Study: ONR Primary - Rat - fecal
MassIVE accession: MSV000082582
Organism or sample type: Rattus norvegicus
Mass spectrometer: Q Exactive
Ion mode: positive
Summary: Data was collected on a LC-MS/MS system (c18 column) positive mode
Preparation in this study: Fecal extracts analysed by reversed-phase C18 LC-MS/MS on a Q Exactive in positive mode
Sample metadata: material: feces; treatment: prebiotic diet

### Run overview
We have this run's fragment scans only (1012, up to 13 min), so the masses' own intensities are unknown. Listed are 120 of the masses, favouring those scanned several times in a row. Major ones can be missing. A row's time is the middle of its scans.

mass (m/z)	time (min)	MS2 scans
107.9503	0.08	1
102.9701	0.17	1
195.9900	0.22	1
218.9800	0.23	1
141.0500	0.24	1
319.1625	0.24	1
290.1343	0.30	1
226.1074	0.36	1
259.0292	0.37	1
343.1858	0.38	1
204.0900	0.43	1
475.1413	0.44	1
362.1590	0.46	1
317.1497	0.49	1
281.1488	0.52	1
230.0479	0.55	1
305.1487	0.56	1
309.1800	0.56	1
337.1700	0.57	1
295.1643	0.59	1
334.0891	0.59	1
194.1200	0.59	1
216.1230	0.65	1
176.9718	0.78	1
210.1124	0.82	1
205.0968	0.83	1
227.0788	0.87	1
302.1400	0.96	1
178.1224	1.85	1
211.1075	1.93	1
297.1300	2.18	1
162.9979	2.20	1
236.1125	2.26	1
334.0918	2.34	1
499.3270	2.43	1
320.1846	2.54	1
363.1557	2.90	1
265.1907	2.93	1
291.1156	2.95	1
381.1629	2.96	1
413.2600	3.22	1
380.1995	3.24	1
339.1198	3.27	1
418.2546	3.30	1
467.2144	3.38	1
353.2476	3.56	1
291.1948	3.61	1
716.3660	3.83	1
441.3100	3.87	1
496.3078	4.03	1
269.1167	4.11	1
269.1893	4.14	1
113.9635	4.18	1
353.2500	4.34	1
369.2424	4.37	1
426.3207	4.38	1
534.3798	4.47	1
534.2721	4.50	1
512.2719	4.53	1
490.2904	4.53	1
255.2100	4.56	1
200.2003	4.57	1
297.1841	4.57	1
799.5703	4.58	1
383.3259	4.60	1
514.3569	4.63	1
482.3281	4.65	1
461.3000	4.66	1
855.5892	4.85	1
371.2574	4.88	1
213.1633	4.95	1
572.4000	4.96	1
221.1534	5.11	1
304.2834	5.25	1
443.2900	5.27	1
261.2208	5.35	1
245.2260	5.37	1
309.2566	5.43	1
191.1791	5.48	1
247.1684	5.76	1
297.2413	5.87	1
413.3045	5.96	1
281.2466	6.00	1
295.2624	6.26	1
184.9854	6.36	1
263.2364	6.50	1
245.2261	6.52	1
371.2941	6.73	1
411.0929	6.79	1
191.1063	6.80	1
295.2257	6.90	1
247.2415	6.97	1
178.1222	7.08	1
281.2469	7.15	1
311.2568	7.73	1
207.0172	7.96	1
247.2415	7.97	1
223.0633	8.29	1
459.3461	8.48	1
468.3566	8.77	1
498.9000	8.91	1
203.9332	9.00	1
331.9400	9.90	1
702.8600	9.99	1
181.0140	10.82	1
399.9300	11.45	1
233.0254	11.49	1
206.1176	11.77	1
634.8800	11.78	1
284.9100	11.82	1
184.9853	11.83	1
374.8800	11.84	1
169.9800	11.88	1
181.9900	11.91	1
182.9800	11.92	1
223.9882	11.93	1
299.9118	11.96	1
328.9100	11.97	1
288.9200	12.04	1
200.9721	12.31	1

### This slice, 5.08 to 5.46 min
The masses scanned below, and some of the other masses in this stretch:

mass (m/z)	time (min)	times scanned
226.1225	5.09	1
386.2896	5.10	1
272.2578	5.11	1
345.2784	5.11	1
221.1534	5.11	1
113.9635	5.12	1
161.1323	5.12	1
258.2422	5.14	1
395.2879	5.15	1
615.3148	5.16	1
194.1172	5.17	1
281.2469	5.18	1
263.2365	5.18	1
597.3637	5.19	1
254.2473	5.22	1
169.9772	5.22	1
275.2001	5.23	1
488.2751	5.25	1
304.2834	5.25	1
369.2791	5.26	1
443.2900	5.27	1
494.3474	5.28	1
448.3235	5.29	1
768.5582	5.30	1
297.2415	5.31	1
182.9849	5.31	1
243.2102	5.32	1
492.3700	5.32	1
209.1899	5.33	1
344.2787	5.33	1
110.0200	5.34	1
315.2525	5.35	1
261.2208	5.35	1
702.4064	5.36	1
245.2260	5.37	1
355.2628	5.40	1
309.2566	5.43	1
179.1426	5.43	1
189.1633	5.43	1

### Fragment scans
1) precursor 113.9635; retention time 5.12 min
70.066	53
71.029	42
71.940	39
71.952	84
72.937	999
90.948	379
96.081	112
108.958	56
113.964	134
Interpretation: Reads as iron adduct ion (FeC2H4NO+).

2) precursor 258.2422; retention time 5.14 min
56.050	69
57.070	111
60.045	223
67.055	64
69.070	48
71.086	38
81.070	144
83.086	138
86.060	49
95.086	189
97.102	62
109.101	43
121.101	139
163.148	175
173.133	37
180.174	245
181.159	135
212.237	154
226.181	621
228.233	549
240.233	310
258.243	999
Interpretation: Peaks explained: 240.233 C15H30NO+, 228.233 C14H30NO+, 180.174 C12H22N+. The ion is C15H32NO2+.

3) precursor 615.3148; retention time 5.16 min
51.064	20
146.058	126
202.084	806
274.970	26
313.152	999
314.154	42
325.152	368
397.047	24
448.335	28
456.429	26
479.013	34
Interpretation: Fragment formulas: 325.152 C17H22N2NaO3+, 202.084 C10H13NNaO2+, 146.058 C7H9NNaO+. Likely Urobilinogen, CCC1=C(C)C(Cc2[nH]c(Cc3[nH]c(CC4NC(=O)C(C)=C4CC)c(C)c3CCC(=O)O)c(CCC(=O)O)c2C)NC1=O (C33H44N4O6, [M+Na]+). Class: Tetrapyrroles and derivatives.
Structure candidates for C33H44N4O6 [M+Na]+, most likely first:
  Urobilinogen, CCC1=C(C)C(Cc2[nH]c(Cc3[nH]c(CC4NC(=O)C(C)=C4CC)c(C)c3CCC(=O)O)c(CCC(=O)O)c2C)NC1=O, p=73%
  CCC1=C(C)C(Cc2[nH]c(Cc3[nH]c(CC4NC(=O)C(CC)=C4C)c(C)c3CCC(=O)O)c(CCC(=O)O)c2C)NC1=O, p=8%
  something else, p=19%

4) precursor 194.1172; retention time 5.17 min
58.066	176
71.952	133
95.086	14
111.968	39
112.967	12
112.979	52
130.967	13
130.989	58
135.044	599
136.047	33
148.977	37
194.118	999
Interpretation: Likely formula C11H16NO2 ([M]+, ion C11H16NO2+).
Structure candidates for C11H16NO2 [M]+, most likely first:
  (4-carboxyphenyl)methyl-trimethylazanium, C[N+](C)(C)Cc1ccc(C(=O)O)cc1, p=48%
  (3-carboxyphenyl)methyl-trimethylazanium, C[N+](C)(C)Cc1cccc(C(=O)O)c1, p=3%
  something else, p=49%

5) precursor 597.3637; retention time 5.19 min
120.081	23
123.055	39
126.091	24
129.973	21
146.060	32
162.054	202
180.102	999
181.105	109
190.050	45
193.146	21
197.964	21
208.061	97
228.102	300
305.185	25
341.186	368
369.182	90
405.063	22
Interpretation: Tentatively Stercobilinogen, CCC1C(=O)NC(Cc2[nH]c(Cc3[nH]c(CC4NC(=O)C(C)C4CC)c(C)c3CCC(=O)O)c(CCC(=O)O)c2C)C1C (C33H48N4O6, [M+H]+). This ion alone may not settle the call.

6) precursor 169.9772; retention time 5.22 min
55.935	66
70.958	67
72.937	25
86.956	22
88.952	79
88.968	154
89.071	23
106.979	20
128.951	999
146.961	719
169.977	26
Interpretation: Likely inorganic or metal-containing ion.

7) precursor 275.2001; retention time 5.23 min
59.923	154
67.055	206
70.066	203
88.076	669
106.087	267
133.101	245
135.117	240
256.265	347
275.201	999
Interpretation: Small ions: 135.117 C10H15+, 133.101 C10H13+, 70.066 C4H8N+, 67.055 C5H7+.

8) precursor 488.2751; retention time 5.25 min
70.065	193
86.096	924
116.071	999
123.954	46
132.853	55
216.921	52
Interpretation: Peaks explained: 116.071 C5H10NO2+, 86.096 C5H12N+. Ion formula probably C26H38N3O6+. Class: Carboxylic acids and derivatives.

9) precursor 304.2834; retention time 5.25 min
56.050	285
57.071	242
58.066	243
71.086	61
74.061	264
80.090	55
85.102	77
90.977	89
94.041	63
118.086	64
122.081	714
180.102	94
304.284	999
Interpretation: Likely formula C17H37NO3 ([M+H]+, ion C17H38NO3+). A better scan would help confirm this.
Structure candidates for C17H37NO3 [M+H]+, most likely first:
  N,N-bis(2-hydroxyethyl)tridecan-1-amine oxide, CCCCCCCCCCCCC[N+]([O-])(CCO)CCO, p=41%
  something else, p=59%

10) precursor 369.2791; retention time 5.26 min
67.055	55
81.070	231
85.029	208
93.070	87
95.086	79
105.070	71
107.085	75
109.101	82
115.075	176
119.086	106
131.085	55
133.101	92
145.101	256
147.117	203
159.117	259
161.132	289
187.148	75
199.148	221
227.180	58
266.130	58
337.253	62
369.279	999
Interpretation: Fragments: 161.132 C12H17+, 159.117 C12H15+, 145.101 C11H13+. Likely formula C25H40O4 ([M+H-2H2O]+, ion C25H37O2+).

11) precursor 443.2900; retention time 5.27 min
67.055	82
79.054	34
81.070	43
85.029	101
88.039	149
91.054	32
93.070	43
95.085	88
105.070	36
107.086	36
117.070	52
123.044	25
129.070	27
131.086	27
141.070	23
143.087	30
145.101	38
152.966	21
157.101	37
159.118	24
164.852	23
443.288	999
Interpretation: Ion formula probably C26H39N2O4+.

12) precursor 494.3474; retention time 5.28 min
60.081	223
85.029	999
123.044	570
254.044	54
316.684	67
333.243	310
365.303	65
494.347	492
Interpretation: Fragments are those of a acylcarnitine. Mass fits CAR 21:4;O2, C28H47NO6, as [M+H]+.

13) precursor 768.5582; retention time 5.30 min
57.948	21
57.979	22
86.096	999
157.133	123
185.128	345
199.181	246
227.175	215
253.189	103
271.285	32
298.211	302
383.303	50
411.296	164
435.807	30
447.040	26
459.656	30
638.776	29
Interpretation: Small ions: 157.133 C8H17N2O+, 86.096 C5H12N+.

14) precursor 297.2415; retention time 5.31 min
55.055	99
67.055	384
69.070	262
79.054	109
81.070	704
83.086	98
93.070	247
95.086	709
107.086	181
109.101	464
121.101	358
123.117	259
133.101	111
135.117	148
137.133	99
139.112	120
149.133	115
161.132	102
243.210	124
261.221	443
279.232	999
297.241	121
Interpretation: Fragment formulas: 279.232 C18H31O2+, 95.086 C7H11+, 81.070 C6H9+. The ion is C18H33O3+.

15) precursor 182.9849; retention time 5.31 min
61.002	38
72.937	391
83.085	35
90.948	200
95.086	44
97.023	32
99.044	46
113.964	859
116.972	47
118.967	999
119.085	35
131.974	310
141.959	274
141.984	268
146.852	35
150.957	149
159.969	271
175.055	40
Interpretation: Likely inorganic or metal-containing ion.

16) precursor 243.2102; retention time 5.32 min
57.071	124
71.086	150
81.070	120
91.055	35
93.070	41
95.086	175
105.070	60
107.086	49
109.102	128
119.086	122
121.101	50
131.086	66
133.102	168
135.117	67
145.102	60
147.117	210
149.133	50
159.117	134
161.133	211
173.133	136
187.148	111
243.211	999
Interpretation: Fragment formulas: 161.133 C12H17+, 147.117 C11H15+, 95.086 C7H11+. The ion is C18H27+.

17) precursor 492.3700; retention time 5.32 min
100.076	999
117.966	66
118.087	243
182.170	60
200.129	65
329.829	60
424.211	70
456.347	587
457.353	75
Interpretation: Assigned ions: 456.347 C29H46NO3+, 200.129 C10H18NO3+, 118.087 C5H12NO2+, 100.076 C5H10NO+. [M+H]+ of C29H49NO5; a weak lead is Val-UDCA, CC(C)C(NC(=O)CCC(C)C1CCC2C3C(O)CC4CC(O)CCC4(C)C3CCC12C)C(=O)O or something close to it. Class: Steroids and steroid derivatives.

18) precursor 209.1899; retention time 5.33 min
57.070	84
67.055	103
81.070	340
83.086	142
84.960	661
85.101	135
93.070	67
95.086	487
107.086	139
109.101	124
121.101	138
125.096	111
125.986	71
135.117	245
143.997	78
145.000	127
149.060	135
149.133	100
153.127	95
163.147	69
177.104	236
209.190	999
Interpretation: Fragments: 135.117 C10H15+, 95.086 C7H11+, 83.086 C6H11+, 81.070 C6H9+. The ion is C14H25O+.

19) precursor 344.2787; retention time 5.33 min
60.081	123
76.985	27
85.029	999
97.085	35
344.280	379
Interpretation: Assigned product ions: 85.029 C4H5O2+, 60.081 C3H10N+. The ion is C19H38NO4+. Class: Fatty Acyls.

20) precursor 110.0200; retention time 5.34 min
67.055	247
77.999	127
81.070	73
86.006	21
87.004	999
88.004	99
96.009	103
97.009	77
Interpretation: Not annotated.

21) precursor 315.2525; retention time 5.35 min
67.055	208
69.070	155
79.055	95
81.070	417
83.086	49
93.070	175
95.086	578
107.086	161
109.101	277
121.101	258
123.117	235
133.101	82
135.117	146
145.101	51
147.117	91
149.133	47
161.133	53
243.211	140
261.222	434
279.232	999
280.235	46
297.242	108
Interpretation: Assigned ions: 279.232 C18H31O2+, 261.222 C18H29O+, 121.101 C9H13+, 109.101 C8H13+, 95.086 C7H11+, 81.070 C6H9+. The ion is C18H35O4+.

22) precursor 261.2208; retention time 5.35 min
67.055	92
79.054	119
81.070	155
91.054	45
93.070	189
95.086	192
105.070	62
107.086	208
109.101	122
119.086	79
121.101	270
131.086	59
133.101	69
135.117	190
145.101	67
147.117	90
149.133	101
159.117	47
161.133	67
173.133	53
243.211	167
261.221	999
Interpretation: Assigned product ions: 121.101 C9H13+, 107.086 C8H11+, 95.086 C7H11+. The ion is C18H29O+. Class: Fatty Acyls.

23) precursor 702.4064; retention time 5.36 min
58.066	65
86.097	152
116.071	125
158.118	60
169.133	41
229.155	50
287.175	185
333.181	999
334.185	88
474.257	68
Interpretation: Likely formula C36H55N5O9 ([M+H]+, ion C36H56N5O9+). A better scan would help confirm this.

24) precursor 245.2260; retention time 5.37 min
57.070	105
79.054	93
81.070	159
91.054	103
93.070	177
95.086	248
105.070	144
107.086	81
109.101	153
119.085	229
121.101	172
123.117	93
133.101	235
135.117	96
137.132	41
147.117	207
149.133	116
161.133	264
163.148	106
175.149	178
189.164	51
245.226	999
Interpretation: The ion is C18H29+.

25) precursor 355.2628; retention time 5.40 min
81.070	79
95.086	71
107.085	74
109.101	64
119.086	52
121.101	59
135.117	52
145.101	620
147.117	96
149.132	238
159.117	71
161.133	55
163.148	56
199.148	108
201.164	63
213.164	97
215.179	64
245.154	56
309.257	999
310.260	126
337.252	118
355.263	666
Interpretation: The ion is C24H35O2+. Class: Steroids and steroid derivatives.

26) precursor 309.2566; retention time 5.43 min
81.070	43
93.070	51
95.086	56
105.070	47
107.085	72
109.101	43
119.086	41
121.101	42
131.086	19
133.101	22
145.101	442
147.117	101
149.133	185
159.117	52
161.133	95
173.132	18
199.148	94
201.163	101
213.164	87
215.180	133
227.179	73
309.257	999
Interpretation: The ion is C23H33+. May be an in-source fragment.

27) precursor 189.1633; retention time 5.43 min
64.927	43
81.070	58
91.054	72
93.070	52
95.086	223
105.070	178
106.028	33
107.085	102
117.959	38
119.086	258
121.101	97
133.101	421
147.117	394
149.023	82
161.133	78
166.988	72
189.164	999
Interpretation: Fragments: 147.117 C11H15+, 133.101 C10H13+. The ion is C14H21+.

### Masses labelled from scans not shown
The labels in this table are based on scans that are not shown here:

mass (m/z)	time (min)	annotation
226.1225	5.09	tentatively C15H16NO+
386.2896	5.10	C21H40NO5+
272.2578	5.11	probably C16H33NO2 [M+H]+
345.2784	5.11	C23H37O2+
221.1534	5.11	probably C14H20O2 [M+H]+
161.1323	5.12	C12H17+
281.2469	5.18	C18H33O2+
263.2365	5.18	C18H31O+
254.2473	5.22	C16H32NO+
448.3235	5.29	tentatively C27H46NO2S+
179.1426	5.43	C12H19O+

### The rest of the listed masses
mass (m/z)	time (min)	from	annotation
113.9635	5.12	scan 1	probably an iron adduct ion
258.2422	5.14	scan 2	C15H32NO2+
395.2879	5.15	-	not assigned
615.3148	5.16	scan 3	likely Urobilinogen, C33H44N4O6 [M+Na]+
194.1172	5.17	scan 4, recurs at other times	probably C11H16NO2 [M]+ (perhaps background, or a peak's tail)
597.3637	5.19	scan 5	tentatively Stercobilinogen, C33H48N4O6 [M+H]+
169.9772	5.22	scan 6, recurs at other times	probably an inorganic or metal-containing ion (perhaps background, or a peak's tail)
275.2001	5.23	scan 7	not assigned
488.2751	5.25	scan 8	tentatively C26H38N3O6+
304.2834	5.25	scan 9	probably C17H37NO3 [M+H]+
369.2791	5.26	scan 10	probably C25H40O4 [M+H-2H2O]+
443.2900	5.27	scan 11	tentatively C26H39N2O4+
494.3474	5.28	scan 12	CAR 21:4;O2, C28H47NO6 [M+H]+
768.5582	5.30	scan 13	not assigned
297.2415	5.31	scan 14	C18H33O3+
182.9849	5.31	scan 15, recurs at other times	probably an inorganic or metal-containing ion (perhaps background, or a peak's tail)
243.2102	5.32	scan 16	C18H27+
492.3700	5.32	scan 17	tentatively Val-UDCA or an isomer, C29H49NO5 [M+H]+
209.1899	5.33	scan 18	C14H25O+
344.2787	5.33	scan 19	C19H38NO4+
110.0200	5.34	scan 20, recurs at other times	not assigned (perhaps background, or a peak's tail)
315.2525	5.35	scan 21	C18H35O4+
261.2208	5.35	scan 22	C18H29O+
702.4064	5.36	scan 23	probably C36H55N5O9 [M+H]+
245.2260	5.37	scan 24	C18H29+
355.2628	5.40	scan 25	C24H35O2+
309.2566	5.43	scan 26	probably C23H33+
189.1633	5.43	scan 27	C14H21+